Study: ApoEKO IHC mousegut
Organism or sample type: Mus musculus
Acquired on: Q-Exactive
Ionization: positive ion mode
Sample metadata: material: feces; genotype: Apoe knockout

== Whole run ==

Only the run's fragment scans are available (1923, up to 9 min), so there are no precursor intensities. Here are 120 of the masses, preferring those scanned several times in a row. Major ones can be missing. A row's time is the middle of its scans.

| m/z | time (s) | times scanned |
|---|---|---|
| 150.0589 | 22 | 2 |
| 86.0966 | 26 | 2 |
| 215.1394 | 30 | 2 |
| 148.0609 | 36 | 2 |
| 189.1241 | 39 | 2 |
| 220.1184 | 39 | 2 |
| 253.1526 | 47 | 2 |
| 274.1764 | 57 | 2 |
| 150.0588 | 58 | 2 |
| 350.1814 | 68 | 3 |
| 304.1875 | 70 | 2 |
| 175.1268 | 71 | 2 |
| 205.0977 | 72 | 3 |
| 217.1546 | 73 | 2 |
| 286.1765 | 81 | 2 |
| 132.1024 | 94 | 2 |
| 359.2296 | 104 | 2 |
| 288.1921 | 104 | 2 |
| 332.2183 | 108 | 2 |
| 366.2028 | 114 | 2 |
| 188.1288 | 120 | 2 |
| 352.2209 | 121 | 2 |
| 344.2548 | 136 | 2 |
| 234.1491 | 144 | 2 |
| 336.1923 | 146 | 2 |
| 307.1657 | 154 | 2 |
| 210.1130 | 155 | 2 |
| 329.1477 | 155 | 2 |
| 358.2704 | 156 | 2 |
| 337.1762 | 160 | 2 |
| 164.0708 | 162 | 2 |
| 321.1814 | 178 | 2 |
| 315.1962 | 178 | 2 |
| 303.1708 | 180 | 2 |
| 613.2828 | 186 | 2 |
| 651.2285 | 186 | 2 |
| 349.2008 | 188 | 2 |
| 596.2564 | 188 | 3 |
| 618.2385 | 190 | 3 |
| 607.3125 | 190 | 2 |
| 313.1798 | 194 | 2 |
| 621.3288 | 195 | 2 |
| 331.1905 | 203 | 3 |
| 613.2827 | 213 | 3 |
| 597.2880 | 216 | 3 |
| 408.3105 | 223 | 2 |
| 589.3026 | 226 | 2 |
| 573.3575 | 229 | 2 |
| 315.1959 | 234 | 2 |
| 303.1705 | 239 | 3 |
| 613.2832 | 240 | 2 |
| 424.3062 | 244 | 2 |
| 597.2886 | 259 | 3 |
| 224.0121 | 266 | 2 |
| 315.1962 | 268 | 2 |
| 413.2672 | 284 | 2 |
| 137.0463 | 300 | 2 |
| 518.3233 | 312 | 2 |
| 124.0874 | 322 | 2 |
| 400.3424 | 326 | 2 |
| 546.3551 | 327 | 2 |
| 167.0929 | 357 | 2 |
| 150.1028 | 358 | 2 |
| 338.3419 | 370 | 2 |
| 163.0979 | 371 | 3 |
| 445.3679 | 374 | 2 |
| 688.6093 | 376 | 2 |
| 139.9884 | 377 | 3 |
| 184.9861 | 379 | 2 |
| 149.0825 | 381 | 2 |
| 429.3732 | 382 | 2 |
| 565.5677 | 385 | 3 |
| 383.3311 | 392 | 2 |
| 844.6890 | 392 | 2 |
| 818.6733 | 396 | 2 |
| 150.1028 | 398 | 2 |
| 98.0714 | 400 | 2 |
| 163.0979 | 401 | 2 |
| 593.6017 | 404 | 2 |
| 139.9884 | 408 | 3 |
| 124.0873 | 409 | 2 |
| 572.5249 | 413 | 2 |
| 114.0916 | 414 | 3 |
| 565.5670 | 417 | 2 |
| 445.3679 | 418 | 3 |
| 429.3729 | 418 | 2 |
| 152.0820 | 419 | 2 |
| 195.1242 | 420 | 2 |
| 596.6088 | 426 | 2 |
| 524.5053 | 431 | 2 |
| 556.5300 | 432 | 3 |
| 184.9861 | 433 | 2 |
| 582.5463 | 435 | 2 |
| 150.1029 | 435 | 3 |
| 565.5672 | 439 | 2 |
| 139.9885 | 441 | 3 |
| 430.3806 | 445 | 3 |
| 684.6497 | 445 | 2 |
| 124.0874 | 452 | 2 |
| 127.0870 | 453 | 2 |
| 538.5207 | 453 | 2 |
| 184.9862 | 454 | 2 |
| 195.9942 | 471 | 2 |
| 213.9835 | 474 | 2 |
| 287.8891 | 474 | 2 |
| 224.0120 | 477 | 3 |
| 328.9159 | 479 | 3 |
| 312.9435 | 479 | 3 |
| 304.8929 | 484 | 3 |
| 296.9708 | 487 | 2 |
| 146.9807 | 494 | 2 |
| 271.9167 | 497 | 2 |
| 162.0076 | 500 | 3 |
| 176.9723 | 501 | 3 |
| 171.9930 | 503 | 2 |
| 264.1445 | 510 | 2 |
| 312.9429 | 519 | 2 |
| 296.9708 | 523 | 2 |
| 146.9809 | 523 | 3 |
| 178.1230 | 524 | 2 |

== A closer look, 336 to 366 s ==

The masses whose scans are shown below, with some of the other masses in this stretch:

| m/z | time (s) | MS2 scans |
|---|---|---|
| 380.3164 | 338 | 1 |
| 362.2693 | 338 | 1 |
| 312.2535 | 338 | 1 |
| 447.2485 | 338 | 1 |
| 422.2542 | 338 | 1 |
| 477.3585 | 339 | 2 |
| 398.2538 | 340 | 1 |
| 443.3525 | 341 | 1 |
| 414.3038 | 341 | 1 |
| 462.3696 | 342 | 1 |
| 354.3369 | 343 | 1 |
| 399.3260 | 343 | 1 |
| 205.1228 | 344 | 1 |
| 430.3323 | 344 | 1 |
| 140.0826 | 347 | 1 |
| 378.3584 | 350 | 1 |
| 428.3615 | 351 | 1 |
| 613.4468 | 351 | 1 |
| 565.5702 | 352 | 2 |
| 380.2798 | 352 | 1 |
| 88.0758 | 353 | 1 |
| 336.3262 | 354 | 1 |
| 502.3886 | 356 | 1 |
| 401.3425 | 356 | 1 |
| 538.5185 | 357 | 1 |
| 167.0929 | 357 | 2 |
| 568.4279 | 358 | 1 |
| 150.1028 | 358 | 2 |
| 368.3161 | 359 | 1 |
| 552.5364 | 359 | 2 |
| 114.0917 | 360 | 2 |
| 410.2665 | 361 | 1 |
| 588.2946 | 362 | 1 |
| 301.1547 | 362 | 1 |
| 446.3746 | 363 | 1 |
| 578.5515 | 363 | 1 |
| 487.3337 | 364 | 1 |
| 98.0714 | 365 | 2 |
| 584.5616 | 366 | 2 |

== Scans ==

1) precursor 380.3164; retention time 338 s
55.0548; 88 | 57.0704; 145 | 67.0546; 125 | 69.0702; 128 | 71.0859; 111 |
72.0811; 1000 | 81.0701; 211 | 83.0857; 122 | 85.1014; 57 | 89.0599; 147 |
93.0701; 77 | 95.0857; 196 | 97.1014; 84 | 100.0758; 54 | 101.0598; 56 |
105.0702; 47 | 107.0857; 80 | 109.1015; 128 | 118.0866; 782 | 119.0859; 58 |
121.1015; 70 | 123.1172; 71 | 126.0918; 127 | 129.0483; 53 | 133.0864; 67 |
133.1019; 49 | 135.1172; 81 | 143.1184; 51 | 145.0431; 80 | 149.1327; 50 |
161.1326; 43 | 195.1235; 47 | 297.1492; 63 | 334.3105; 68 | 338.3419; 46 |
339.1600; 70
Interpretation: C23H42NO3+; most likely C23H41NO3 as [M+H]+. No structure assigned. Estimated probability 0.92. Class: Carboxylic acids and derivatives.
Peaks:
- 55.0548: C4H7+
- 57.0704: C4H9+
- 67.0546: C5H7+
- 69.0702: C5H9+
- 71.0859: C5H11+
- 72.0811: C4H10N+
- 81.0701: C6H9+
- 83.0857: C6H11+
- 85.1014: C6H13+
- 93.0701: C7H9+
- 95.0857: C7H11+
- 97.1014: C7H13+
- 100.0758: C5H10NO+
- 101.0598: C5H9O2+
- 105.0702: C8H9+
- 107.0857: C8H11+
- 109.1015: C8H13+
- 118.0866: C5H12NO2+
- 119.0859: C9H11+
- 121.1015: C9H13+
- 123.1172: C9H15+
- 126.0918: C7H12NO+
- 133.1019: C10H13+
- 135.1172: C10H15+
- 149.1327: C11H17+
- 161.1326: C12H17+
- 334.3105: C22H40NO+ loss of CH2O2

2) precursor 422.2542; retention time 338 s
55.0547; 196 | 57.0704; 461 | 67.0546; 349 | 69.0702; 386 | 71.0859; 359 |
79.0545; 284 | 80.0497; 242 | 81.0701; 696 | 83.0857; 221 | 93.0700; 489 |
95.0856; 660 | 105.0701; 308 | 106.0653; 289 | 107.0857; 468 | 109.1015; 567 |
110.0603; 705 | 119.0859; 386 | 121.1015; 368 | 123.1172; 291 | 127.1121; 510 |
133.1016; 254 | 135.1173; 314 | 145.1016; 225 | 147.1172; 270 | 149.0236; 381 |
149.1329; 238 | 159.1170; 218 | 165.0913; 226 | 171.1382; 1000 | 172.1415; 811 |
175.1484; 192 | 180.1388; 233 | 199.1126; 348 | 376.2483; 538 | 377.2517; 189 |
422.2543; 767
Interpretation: Ion formula C23H36NO6+; adduct and structure open. Estimated probability 0.93.
Peaks:
- 55.0547: C4H7+
- 57.0704: C4H9+
- 67.0546: C5H7+
- 69.0702: C5H9+
- 71.0859: C5H11+
- 79.0545: C6H7+
- 80.0497: C5H6N+
- 81.0701: C6H9+
- 83.0857: C6H11+
- 93.0700: C7H9+
- 95.0856: C7H11+
- 105.0701: C8H9+
- 106.0653: C7H8N+
- 107.0857: C8H11+
- 109.1015: C8H13+
- 110.0603: C6H8NO+
- 119.0859: C9H11+
- 121.1015: C9H13+
- 123.1172: C9H15+
- 127.1121: C8H15O+
- 133.1016: C10H13+
- 135.1173: C10H15+
- 145.1016: C11H13+
- 147.1172: C11H15+
- 149.0236: C8H5O3+
- 149.1329: C11H17+
- 159.1170: C12H15+
- 165.0913: C10H13O2+
- 171.1382: C10H19O2+
- 175.1484: C13H19+
- 180.1388: C11H18NO+
- 199.1126: C14H15O+
- 376.2483: C22H34NO4+ loss of CH2O2
- 422.2543: precursor

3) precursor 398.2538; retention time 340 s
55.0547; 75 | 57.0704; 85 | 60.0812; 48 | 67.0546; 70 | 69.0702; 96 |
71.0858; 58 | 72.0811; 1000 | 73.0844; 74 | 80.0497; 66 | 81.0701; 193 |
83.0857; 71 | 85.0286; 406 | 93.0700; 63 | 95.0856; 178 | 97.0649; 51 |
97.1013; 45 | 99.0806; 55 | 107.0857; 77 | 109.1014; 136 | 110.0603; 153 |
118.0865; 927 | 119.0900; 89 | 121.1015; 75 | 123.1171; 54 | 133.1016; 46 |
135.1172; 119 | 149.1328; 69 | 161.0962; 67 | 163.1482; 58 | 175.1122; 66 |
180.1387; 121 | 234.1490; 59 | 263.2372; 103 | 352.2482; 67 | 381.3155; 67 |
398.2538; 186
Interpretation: Level 3: CAR 14:3;O2 | C21H35NO6 | [M+H]+.
Peaks:
- 55.0547: C4H7+
- 57.0704: C4H9+
- 60.0812: C3H10N+
- 67.0546: C5H7+
- 69.0702: C5H9+
- 71.0858: C5H11+
- 72.0811: C4H10N+
- 80.0497: C5H6N+
- 81.0701: C6H9+
- 83.0857: C6H11+
- 85.0286: C4H5O2+
- 93.0700: C7H9+
- 95.0856: C7H11+
- 97.0649: C6H9O+
- 97.1013: C7H13+
- 99.0806: C6H11O+
- 107.0857: C8H11+
- 109.1014: C8H13+
- 110.0603: C6H8NO+
- 118.0865: C5H12NO2+
- 121.1015: C9H13+
- 123.1171: C9H15+
- 133.1016: C10H13+
- 135.1172: C10H15+
- 149.1328: C11H17+
- 161.0962: C11H13O+
- 163.1482: C12H19+
- 175.1122: C12H15O+
- 180.1387: C11H18NO+
- 234.1490: C14H20NO2+
- 263.2372: C18H31O+
- 352.2482: C20H34NO4+ loss of CH2O2
- 398.2538: precursor

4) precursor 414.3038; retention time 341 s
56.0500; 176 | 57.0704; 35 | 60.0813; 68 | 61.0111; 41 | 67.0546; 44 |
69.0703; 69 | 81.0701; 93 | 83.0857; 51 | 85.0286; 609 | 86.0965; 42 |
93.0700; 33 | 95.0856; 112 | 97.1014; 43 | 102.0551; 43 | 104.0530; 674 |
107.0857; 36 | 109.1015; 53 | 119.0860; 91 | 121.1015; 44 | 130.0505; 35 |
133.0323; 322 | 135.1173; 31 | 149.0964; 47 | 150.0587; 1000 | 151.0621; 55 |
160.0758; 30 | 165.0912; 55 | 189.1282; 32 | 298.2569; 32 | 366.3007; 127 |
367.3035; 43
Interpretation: C23H43NO3S, [M+H]+: FA 18:1 amide of methionine or an isomer (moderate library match).
Peaks:
- 56.0500: C3H6N+
- 57.0704: C4H9+
- 61.0111: C2H5S+
- 67.0546: C5H7+
- 69.0703: C5H9+
- 81.0701: C6H9+
- 83.0857: C6H11+
- 85.0286: C4H5O2+
- 93.0700: C7H9+
- 95.0856: C7H11+
- 97.1014: C7H13+
- 102.0551: C4H8NO2+
- 104.0530: C4H10NS+
- 107.0857: C8H11+
- 109.1015: C8H13+
- 121.1015: C9H13+
- 133.0323: C5H9O2S+
- 135.1173: C10H15+
- 150.0587: C5H12NO2S+
- 366.3007: C22H40NO3+ loss of CH4S

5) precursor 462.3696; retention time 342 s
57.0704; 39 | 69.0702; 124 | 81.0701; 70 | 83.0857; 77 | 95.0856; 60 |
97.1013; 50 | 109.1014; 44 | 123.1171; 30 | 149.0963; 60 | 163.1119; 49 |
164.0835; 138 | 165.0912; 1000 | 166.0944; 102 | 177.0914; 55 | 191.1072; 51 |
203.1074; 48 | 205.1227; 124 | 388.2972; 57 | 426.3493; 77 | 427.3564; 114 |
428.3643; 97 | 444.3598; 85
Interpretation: Ion C27H48N3O3+; neutral C27H47N3O3, RDBE 6; structure open.
Peaks:
- 69.0702: C5H9+
- 81.0701: C6H9+
- 83.0857: C6H11+
- 95.0856: C7H11+
- 97.1013: C7H13+
- 109.1014: C8H13+
- 149.0963: C10H13O+
- 163.1119: C11H15O+
- 164.0835: C10H12O2+•
- 165.0912: C10H13O2+
- 177.0914: C11H13O2+
- 191.1072: C12H15O2+
- 203.1074: C13H15O2+
- 205.1227: C13H17O2+
- 388.2972: C23H38N3O2+ loss of C4H10O
- 426.3493: C27H44N3O+ loss of 2 H2O
- 427.3564: C27H45N3O+•
- 444.3598: C27H46N3O2+ loss of H2O

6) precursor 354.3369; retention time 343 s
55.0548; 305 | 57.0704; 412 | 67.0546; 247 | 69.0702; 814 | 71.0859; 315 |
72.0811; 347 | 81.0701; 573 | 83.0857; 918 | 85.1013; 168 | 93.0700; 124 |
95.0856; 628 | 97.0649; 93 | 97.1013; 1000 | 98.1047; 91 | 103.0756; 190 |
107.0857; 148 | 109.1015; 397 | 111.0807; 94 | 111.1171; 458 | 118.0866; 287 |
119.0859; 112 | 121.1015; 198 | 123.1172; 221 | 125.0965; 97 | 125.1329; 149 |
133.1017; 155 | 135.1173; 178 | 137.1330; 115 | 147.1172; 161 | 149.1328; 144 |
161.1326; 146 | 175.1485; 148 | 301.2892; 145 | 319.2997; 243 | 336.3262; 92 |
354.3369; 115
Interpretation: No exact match. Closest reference: FA 22:1 amide ([M+H]+ 338.3417), shifted by +15.9949 (+O). (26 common, 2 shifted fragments) Ion C22H44NO2+, neutral C22H43NO2. Treat the relationship as a lead only.
Peaks:
- 55.0548: C4H7+
- 57.0704: C4H9+
- 67.0546: C5H7+
- 69.0702: C5H9+
- 71.0859: C5H11+
- 81.0701: C6H9+
- 83.0857: C6H11+
- 85.1013: C6H13+
- 93.0700: C7H9+
- 95.0856: C7H11+
- 97.0649: C6H9O+
- 97.1013: C7H13+
- 107.0857: C8H11+
- 109.1015: C8H13+
- 111.0807: C7H11O+
- 111.1171: C8H15+
- 121.1015: C9H13+
- 123.1172: C9H15+
- 125.0965: C8H13O+
- 125.1329: C9H17+
- 135.1173: C10H15+
- 137.1330: C10H17+
- 149.1328: C11H17+
- 319.2997: C22H39O+ loss of H2O + NH3
- 354.3369: precursor

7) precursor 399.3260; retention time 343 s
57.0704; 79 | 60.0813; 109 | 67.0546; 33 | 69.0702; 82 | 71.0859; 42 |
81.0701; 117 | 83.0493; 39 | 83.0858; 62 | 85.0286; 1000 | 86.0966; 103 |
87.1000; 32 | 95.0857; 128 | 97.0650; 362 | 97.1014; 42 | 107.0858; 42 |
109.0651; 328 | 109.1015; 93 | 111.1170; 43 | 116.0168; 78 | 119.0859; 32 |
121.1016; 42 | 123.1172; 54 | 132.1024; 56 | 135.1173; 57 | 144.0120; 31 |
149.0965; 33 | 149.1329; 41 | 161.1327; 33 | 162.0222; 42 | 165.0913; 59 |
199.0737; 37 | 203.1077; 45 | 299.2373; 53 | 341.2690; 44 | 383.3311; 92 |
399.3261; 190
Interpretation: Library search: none. No confident formula. By mass alone: 135.1173 C10H15+, 132.1024 C6H14NO2+, 123.1172 C9H15+, 109.1015 C8H13+, 109.0651 C7H9O+, 97.0650 C6H9O+, 95.0857 C7H11+, 86.0966 C5H12N+, 85.0286 C4H5O2+, 83.0858 C6H11+, 81.0701 C6H9+, 69.0702 C5H9+, 60.0813 C3H10N+, 57.0704 C4H9+. Possible markers: 85.0286 (the acylcarnitine marker).

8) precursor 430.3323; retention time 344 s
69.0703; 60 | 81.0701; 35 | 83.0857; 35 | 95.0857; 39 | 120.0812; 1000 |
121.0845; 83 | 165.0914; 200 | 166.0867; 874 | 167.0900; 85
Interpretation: C27H44NO3+; most likely C27H43NO3 as [M+H]+. No structure assigned. Estimated probability 0.97.
Peaks:
- 69.0703: C5H9+
- 120.0812: C8H10N+
- 165.0914: C10H13O2+
- 166.0867: C9H12NO2+

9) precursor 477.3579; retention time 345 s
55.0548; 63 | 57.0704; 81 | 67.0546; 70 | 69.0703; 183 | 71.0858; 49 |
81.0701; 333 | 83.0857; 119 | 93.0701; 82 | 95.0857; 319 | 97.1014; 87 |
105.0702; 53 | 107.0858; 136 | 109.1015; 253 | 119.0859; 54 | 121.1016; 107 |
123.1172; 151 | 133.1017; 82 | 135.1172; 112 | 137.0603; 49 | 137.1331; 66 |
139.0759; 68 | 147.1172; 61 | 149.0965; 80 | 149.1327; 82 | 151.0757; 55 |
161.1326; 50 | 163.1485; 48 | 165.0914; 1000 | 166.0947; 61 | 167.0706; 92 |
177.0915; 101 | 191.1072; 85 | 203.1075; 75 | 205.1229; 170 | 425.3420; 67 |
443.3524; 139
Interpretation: Ion formula C29H49O5+; adduct and structure open. Estimated probability 0.98. Class: Prenol lipids.
Peaks:
- 55.0548: C4H7+
- 57.0704: C4H9+
- 67.0546: C5H7+
- 69.0703: C5H9+
- 71.0858: C5H11+
- 81.0701: C6H9+
- 83.0857: C6H11+
- 93.0701: C7H9+
- 95.0857: C7H11+
- 97.1014: C7H13+
- 105.0702: C8H9+
- 107.0858: C8H11+
- 109.1015: C8H13+
- 119.0859: C9H11+
- 121.1016: C9H13+
- 123.1172: C9H15+
- 133.1017: C10H13+
- 135.1172: C10H15+
- 137.0603: C8H9O2+
- 137.1331: C10H17+
- 139.0759: C8H11O2+
- 147.1172: C11H15+
- 149.0965: C10H13O+
- 149.1327: C11H17+
- 151.0757: C9H11O2+
- 161.1326: C12H17+
- 163.1485: C12H19+
- 165.0914: C10H13O2+
- 167.0706: C9H11O3+
- 177.0915: C11H13O2+
- 191.1072: C12H15O2+
- 203.1075: C13H15O2+
- 205.1229: C13H17O2+

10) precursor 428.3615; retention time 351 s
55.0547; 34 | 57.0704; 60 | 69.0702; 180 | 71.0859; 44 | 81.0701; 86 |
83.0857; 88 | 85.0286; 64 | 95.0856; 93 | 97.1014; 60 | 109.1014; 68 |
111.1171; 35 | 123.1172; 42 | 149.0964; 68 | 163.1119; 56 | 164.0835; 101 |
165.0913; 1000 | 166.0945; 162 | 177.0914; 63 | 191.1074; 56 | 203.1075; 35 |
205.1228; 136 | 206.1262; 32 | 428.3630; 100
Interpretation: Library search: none. No confident formula. By mass alone: 163.1119 C11H15O+, 149.0964 C10H13O+, 109.1014 C8H13+, 97.1014 C7H13+, 95.0856 C7H11+, 85.0286 C4H5O2+, 83.0857 C6H11+, 81.0701 C6H9+, 69.0702 C5H9+, 57.0704 C4H9+.

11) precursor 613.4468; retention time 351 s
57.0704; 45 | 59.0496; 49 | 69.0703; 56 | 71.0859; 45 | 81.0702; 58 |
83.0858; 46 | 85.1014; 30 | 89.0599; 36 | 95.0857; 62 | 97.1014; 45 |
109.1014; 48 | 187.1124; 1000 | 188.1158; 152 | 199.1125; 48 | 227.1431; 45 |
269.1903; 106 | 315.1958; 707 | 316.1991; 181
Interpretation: Ion formula C38H61O6+; adduct and structure open. Estimated probability 0.93.
Peaks:
- 57.0704: C4H9+
- 59.0496: C3H7O+
- 69.0703: C5H9+
- 71.0859: C5H11+
- 81.0702: C6H9+
- 83.0858: C6H11+
- 95.0857: C7H11+
- 97.1014: C7H13+
- 109.1014: C8H13+
- 187.1124: C13H15O+
- 199.1125: C14H15O+
- 227.1431: C16H19O+
- 269.1903: C19H25O+
- 315.1958: C20H27O3+

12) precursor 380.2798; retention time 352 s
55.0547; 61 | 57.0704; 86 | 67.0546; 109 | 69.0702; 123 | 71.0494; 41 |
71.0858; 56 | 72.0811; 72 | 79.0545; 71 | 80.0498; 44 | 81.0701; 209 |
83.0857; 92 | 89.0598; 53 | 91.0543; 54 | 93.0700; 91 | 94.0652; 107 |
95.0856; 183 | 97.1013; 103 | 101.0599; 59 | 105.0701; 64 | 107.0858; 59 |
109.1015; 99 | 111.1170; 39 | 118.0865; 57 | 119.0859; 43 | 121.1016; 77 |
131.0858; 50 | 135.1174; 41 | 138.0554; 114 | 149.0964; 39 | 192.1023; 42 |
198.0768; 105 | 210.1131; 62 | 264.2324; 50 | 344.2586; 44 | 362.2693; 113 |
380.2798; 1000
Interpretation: Ion formula C22H38NO4+; adduct and structure open. Estimated probability 0.97.
Peaks:
- 55.0547: C4H7+
- 57.0704: C4H9+
- 67.0546: C5H7+
- 69.0702: C5H9+
- 71.0494: C4H7O+
- 71.0858: C5H11+
- 72.0811: C4H10N+
- 79.0545: C6H7+
- 80.0498: C5H6N+
- 81.0701: C6H9+
- 83.0857: C6H11+
- 91.0543: C7H7+
- 93.0700: C7H9+
- 94.0652: C6H8N+
- 95.0856: C7H11+
- 97.1013: C7H13+
- 101.0599: C5H9O2+
- 105.0701: C8H9+
- 107.0858: C8H11+
- 109.1015: C8H13+
- 111.1170: C8H15+
- 118.0865: C5H12NO2+
- 119.0859: C9H11+
- 121.1016: C9H13+
- 131.0858: C10H11+
- 135.1174: C10H15+
- 138.0554: C7H8NO2+
- 149.0964: C10H13O+
- 192.1023: C11H14NO2+
- 198.0768: C9H12NO4+
- 210.1131: C11H16NO3+
- 264.2324: C17H30NO+
- 344.2586: C22H34NO2+ loss of 2 H2O
- 362.2693: C22H36NO3+ loss of H2O
- 380.2798: precursor

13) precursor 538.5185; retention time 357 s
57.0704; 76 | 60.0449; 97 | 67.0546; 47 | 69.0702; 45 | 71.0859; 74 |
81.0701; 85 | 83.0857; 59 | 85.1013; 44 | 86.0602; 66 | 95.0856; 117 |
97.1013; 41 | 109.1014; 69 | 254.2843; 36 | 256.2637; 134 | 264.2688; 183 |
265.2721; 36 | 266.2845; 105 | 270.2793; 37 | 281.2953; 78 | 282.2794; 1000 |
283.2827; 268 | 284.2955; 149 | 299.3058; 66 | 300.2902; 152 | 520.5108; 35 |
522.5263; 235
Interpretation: Probably Cer 34:1;O2, C34H67NO3, as [M+H]+. A better scan would help confirm this. Estimated probability 0.74.
Peaks:
- 57.0704: C4H9+
- 60.0449: C2H6NO+
- 67.0546: C5H7+
- 69.0702: C5H9+
- 71.0859: C5H11+
- 81.0701: C6H9+
- 83.0857: C6H11+
- 85.1013: C6H13+
- 86.0602: C4H8NO+
- 95.0856: C7H11+
- 97.1013: C7H13+
- 109.1014: C8H13+
- 256.2637: C16H34NO+
- 264.2688: C18H34N+
- 266.2845: C18H36N+
- 282.2794: C18H36NO+
- 284.2955: C18H38NO+
- 300.2902: C18H38NO2+

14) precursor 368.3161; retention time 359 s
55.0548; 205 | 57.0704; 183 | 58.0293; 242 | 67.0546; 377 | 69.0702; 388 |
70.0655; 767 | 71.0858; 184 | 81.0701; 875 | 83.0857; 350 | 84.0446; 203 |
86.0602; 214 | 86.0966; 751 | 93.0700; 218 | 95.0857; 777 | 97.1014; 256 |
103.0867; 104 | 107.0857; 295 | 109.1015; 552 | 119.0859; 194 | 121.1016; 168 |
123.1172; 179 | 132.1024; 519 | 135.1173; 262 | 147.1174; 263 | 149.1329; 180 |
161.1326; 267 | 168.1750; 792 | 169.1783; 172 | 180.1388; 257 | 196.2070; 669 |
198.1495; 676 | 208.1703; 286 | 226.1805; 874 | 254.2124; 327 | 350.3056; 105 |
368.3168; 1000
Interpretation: Best ion formula, uncertain: C22H42NO3+. Estimated probability 0.89.
Peaks:
- 55.0548: C4H7+
- 57.0704: C4H9+
- 58.0293: C2H4NO+
- 67.0546: C5H7+
- 69.0702: C5H9+
- 70.0655: C4H8N+
- 71.0858: C5H11+
- 81.0701: C6H9+
- 83.0857: C6H11+
- 84.0446: C4H6NO+
- 86.0602: C4H8NO+
- 86.0966: C5H12N+
- 93.0700: C7H9+
- 95.0857: C7H11+
- 97.1014: C7H13+
- 107.0857: C8H11+
- 109.1015: C8H13+
- 119.0859: C9H11+
- 121.1016: C9H13+
- 123.1172: C9H15+
- 132.1024: C6H14NO2+
- 135.1173: C10H15+
- 147.1174: C11H15+
- 149.1329: C11H17+
- 161.1326: C12H17+
- 168.1750: C11H22N+
- 180.1388: C11H18NO+
- 196.2070: C13H26N+
- 198.1495: C11H20NO2+
- 208.1703: C13H22NO+
- 226.1805: C13H24NO2+
- 254.2124: C15H28NO2+
- 350.3056: C22H40NO2+ loss of H2O
- 368.3168: precursor

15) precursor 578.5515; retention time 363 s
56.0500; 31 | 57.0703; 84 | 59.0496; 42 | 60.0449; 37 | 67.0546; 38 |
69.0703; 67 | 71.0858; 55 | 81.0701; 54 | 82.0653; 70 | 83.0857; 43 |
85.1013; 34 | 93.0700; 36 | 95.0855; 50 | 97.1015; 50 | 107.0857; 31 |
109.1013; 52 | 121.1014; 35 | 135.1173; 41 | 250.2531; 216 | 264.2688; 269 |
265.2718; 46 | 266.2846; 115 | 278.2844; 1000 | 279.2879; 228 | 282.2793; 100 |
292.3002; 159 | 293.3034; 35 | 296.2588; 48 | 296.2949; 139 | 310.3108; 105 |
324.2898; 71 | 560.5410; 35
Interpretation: C37H72NO3+; most likely C37H71NO3 as [M+H]+. No structure assigned. Estimated probability 0.97.
Peaks:
- 57.0703: C4H9+
- 59.0496: C3H7O+
- 69.0703: C5H9+
- 71.0858: C5H11+
- 81.0701: C6H9+
- 82.0653: C5H8N+
- 83.0857: C6H11+
- 95.0855: C7H11+
- 97.1015: C7H13+
- 109.1013: C8H13+
- 135.1173: C10H15+
- 250.2531: C17H32N+
- 264.2688: C18H34N+
- 266.2846: C18H36N+
- 278.2844: C19H36N+
- 282.2793: C18H36NO+
- 292.3002: C20H38N+
- 296.2588: C18H34NO2+
- 296.2949: C19H38NO+
- 310.3108: C20H40NO+
- 324.2898: C20H38NO2+

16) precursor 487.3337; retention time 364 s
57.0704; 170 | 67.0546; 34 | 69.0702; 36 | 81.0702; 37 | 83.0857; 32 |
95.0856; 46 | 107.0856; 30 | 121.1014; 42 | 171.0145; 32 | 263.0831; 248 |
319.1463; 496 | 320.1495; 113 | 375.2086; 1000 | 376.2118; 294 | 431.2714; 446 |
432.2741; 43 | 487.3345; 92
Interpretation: C30H48O3P+; most likely C30H47O3P as [M+H]+. No structure assigned. Estimated probability 0.94.
Possible structures for C30H47O3P [M+H]+ (probability):
- CCP(=O)(Oc1ccc(C(C)(C)C)cc1C(C)(C)C)Oc1ccc(C(C)(C)C)cc1C(C)(C)C (in silico): 8%
- bis(2,4-ditert-butyl-6-methylphenyl) hydrogen phosphite, Cc1cc(C(C)(C)C)cc(C(C)(C)C)c1OP(O)Oc1c(C)cc(C(C)(C)C)cc1C(C)(C)C: 6%
- bis(2,4-ditert-butylphenyl) ethyl phosphite, CCOP(Oc1ccc(C(C)(C)C)cc1C(C)(C)C)Oc1ccc(C(C)(C)C)cc1C(C)(C)C: 4%
- bis(2,6-ditert-butyl-4-methylphenyl) hydrogen phosphite, Cc1cc(C(C)(C)C)c(OP(O)Oc2c(C(C)(C)C)cc(C)cc2C(C)(C)C)c(C(C)(C)C)c1: 4%
- other: 78%
Peaks:
- 57.0704: C4H9+
- 95.0856: C7H11+
- 121.1014: C9H13+
- 263.0831: C14H16O3P+
- 319.1463: C18H24O3P+
- 375.2086: C22H32O3P+
- 431.2714: C26H40O3P+ loss of C4H8
- 487.3345: precursor

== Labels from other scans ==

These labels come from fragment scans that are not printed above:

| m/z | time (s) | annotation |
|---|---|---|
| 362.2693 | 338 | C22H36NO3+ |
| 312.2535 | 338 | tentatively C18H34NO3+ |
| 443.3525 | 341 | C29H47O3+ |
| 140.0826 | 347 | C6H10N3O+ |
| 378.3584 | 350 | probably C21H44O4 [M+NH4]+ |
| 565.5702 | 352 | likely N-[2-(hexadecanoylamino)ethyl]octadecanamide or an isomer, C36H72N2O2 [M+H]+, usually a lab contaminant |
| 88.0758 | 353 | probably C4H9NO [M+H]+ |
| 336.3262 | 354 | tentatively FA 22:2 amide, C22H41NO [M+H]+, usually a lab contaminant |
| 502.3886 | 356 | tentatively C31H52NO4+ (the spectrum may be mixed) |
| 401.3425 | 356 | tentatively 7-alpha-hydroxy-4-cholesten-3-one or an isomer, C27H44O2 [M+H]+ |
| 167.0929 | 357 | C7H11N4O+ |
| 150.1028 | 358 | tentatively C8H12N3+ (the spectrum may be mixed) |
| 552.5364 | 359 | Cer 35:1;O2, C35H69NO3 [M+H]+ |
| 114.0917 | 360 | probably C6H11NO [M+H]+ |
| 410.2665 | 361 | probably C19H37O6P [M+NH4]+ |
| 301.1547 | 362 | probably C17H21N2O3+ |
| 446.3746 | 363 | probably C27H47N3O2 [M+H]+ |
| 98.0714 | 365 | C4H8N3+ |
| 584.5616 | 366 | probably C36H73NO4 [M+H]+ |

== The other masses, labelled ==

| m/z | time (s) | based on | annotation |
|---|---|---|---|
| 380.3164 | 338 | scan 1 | probably C23H41NO3 [M+H]+ |
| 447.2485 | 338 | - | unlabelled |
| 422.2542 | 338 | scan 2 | C23H36NO6+ |
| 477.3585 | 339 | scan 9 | C29H49O5+ |
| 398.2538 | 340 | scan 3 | CAR 14:3;O2, C21H35NO6 [M+H]+ |
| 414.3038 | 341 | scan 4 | tentatively FA 18:1 amide of methionine or an isomer, C23H43NO3S [M+H]+ |
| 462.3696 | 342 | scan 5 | C27H48N3O3+ |
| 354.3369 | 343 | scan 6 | probably C22H43NO2 [M+H]+ |
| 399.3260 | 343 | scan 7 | unlabelled |
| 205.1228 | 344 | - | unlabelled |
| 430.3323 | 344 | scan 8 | probably C27H43NO3 [M+H]+ |
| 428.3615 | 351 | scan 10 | unlabelled |
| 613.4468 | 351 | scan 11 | C38H61O6+ |
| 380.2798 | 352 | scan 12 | C22H38NO4+ |
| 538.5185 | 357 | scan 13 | likely Cer 34:1;O2, C34H67NO3 [M+H]+ |
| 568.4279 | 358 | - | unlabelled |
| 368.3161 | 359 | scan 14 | tentatively C22H42NO3+ |
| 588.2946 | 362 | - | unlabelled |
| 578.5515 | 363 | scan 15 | probably C37H71NO3 [M+H]+ |
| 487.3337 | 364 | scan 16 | probably C30H47O3P [M+H]+ |